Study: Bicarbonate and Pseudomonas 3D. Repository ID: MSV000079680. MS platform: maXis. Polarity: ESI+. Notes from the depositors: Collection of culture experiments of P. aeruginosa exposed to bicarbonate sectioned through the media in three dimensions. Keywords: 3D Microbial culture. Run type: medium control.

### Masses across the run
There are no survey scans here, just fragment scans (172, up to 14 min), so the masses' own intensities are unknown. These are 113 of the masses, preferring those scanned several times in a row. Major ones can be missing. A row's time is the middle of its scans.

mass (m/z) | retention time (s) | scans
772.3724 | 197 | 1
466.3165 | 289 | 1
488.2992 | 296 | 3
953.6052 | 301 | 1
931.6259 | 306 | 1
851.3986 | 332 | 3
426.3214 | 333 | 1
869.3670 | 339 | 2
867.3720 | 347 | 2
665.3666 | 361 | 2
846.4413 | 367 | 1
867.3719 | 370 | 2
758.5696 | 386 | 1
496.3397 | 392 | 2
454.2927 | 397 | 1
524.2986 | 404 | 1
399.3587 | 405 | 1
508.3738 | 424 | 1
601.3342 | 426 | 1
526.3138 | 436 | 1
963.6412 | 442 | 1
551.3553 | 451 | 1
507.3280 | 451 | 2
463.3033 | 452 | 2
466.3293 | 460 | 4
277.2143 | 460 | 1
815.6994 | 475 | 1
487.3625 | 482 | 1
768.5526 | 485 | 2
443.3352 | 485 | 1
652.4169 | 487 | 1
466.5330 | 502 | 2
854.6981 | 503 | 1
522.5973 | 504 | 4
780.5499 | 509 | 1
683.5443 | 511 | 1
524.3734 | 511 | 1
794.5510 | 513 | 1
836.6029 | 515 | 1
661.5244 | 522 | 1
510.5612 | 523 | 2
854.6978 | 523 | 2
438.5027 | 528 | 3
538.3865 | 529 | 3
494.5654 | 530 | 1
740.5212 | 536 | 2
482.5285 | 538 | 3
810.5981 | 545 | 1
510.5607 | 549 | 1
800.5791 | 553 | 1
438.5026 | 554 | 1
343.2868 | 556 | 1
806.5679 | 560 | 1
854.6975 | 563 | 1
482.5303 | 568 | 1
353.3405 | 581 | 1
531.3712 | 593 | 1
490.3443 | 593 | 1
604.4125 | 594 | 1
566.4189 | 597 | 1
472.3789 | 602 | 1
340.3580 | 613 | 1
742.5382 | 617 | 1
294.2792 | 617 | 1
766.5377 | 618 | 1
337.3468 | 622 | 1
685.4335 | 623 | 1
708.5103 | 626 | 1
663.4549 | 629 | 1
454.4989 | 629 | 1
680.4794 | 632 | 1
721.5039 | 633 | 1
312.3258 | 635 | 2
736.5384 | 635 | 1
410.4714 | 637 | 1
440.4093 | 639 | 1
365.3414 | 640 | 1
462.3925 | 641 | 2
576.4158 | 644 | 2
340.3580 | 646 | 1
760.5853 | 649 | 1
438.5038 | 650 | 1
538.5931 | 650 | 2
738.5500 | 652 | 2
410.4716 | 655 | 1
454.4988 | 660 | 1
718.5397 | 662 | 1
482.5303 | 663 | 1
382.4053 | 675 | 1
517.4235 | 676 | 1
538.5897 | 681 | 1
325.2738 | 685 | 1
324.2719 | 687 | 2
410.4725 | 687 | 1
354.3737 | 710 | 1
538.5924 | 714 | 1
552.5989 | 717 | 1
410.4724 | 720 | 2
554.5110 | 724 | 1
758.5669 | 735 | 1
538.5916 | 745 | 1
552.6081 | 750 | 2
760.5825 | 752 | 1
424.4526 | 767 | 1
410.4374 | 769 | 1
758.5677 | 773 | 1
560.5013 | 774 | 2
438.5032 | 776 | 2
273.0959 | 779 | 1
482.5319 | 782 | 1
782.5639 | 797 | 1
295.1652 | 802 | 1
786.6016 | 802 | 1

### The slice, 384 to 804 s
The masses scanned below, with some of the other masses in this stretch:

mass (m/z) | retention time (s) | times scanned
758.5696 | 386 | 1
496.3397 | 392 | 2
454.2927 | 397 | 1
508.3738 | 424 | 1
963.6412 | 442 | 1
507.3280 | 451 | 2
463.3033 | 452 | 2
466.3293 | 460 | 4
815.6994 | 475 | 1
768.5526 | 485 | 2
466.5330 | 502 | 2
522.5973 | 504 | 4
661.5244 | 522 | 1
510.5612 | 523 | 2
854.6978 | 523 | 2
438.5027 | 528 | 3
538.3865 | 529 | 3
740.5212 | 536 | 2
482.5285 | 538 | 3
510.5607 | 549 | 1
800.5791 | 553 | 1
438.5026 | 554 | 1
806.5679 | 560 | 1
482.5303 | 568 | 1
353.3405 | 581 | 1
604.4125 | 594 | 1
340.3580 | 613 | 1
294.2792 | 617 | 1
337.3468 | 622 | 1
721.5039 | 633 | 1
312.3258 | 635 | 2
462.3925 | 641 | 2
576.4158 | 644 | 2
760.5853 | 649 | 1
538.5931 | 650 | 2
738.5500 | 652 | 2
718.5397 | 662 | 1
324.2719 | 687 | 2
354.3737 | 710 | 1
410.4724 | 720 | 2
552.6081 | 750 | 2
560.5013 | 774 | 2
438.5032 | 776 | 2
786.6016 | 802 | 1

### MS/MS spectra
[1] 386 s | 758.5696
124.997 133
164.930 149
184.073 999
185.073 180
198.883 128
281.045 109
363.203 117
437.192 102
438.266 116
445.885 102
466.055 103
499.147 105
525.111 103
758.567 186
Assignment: Lipid: PC 34:2 (C42H80NO8P, [M+H]+).
Peaks:
  758.567 C42H81NO8P+ (precursor)
  184.073 C5H15NO4P+

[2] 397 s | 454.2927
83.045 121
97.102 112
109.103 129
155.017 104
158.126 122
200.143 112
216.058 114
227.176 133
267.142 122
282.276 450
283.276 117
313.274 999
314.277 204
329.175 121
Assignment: [M+H]+ of LPE 16:0, C21H44NO7P (rule-based lipid annotation).
Peaks:
  313.274 C19H37O3+
  200.143 C14H18N+
  97.102 C7H13+

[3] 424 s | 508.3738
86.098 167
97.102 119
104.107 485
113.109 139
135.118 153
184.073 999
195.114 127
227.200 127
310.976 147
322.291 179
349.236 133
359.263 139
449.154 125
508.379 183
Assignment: Best ion formula, uncertain: C26H55NO6P+. This scan alone may not settle the call.

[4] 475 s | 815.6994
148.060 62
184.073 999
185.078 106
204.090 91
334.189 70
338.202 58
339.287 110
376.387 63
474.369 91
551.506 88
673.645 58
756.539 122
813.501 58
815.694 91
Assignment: Fragments are those of a sphingomyelin. Mass fits SM 42:1;O2, C47H95N2O6P, as [M+H]+.
Peaks:
  815.694 C47H96N2O6P+ (precursor)
  474.369 C26H53NO4P+
  339.287 C21H39O3+
  184.073 C5H15NO4P+

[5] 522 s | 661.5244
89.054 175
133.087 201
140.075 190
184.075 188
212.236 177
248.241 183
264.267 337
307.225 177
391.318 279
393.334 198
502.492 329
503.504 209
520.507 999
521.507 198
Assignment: Best ion formula, uncertain: C36H74N2O6P+. This scan alone may not settle the call.
Peaks:
  520.507 C34H66NO2+
  307.225 C19H31O3+
  264.267 C18H34N+
  212.236 C14H30N+
  184.075 C12H10NO+

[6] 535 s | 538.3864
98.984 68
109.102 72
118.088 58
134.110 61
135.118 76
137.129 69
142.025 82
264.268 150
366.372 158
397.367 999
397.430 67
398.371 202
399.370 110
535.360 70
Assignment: Level 3: LPE 22:0 | C27H56NO7P | [M+H]+.
Peaks:
  397.367 C25H49O3+
  366.372 C24H48NO+
  264.268 C18H34N+
  142.025 C2H9NO4P+
  135.118 C10H15+
  109.102 C8H13+
  98.984 H4O4P+

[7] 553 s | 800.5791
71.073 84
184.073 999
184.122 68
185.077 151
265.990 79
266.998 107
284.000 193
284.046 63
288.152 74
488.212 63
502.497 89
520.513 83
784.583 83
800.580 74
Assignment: Likely the lipid PC 36:3;O (C44H82NO9P, [M+H]+).
Peaks:
  800.580 C44H83NO9P+ (precursor)
  502.497 C34H64NO+
  284.046 C15H11NO3P+
  184.073 C5H15NO4P+

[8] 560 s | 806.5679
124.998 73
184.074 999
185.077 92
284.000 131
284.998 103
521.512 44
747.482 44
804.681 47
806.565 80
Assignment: Fragments are those of a phosphatidylcholine. Mass fits PC 38:6, C46H80NO8P, as [M+H]+.
Peaks:
  806.565 C46H81NO8P+ (precursor)
  184.074 C5H15NO4P+
  124.998 C2H6O4P+

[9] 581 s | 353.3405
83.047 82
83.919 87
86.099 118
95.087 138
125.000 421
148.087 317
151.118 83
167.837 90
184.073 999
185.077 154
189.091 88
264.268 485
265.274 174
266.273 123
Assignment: Small ions: 95.087 C7H11+.

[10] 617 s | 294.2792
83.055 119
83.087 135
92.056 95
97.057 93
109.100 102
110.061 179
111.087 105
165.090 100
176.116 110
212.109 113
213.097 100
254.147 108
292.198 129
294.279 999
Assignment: Best ion formula, uncertain: C19H36NO+.

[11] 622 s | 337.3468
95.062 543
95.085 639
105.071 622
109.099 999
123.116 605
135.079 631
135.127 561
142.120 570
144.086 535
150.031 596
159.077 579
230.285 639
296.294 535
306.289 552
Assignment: Best ion formula, uncertain: C23H45O+. This ion alone may not settle the call. Some main peaks are unassigned, so the spectrum may be mixed.

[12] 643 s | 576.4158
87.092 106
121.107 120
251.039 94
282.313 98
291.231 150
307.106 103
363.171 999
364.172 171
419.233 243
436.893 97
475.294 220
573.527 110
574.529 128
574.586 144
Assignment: Small ions: 87.092 C4H11N2+.

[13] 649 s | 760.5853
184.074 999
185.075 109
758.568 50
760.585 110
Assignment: Fragments are those of a phosphatidylcholine. Mass fits PC 34:1, C42H82NO8P, as [M+H]+. Only the total of carbons and double bonds is known.

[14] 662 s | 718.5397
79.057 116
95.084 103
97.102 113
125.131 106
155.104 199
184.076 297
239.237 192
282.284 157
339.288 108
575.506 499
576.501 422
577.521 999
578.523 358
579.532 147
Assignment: The ion is C39H77NO8P+.
Peaks:
  579.532 C37H71O4+
  577.521 C37H69O4+
  576.501 C36H66NO4+
  575.506 C37H67O4+
  339.288 C21H39O3+
  239.237 C16H31O+
  184.076 C12H10NO+
  125.131 C9H17+
  97.102 C7H13+

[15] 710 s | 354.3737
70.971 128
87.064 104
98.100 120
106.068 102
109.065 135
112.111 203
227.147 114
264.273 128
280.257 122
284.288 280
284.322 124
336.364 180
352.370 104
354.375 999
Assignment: Mass differences fit H2O to 336.364. Small ions: 112.111 C7H14N+, 109.065 C7H9O+.

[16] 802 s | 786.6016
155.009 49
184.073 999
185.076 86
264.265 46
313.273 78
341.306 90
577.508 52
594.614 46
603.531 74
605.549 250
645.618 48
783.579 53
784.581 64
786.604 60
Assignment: Level 3: PC 36:2 | C44H84NO8P | [M+H]+. Sum composition; the individual chains are not resolved.
Peaks:
  786.604 C44H85NO8P+ (precursor)
  645.618 C43H81O3+
  605.549 C39H73O4+
  603.531 C39H71O4+
  594.614 C39H80NO2+
  341.306 C21H41O3+
  313.273 C19H37O3+
  184.073 C5H15NO4P+
  155.009 C3H8O5P+

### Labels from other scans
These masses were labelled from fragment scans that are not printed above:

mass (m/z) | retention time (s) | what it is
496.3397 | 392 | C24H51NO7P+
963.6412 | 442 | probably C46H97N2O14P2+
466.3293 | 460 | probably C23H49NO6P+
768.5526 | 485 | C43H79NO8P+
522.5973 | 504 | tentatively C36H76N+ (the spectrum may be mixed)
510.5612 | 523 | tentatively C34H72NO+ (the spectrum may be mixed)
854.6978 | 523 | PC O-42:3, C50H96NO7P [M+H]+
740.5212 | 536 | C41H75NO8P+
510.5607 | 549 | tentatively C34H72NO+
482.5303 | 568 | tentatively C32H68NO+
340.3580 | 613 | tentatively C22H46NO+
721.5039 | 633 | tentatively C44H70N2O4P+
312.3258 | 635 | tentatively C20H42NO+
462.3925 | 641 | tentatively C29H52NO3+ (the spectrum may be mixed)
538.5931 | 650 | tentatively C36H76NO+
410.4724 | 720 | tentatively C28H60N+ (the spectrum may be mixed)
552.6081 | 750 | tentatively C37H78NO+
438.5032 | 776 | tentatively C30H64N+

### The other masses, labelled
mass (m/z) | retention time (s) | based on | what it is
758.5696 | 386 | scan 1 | PC 34:2, C42H80NO8P [M+H]+
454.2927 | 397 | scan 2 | LPE 16:0, C21H44NO7P [M+H]+
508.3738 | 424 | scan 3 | tentatively C26H55NO6P+
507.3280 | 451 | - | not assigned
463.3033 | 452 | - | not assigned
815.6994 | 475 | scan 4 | SM 42:1;O2, C47H95N2O6P [M+H]+
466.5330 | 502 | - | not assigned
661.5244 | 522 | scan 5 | tentatively C36H74N2O6P+
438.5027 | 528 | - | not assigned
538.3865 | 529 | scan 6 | LPE 22:0, C27H56NO7P [M+H]+
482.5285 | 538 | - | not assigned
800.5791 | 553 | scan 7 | likely PC 36:3;O, C44H82NO9P [M+H]+
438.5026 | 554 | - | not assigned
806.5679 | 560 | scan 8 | PC 38:6, C46H80NO8P [M+H]+
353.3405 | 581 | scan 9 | not assigned
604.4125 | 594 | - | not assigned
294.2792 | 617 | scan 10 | tentatively C19H36NO+
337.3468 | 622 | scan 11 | tentatively C23H45O+ (the spectrum may be mixed)
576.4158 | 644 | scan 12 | not assigned
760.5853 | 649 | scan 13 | PC 34:1, C42H82NO8P [M+H]+
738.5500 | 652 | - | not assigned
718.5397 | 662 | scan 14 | C39H77NO8P+
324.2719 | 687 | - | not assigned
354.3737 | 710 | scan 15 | not assigned
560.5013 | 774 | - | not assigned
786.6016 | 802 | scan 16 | PC 36:2, C44H84NO8P [M+H]+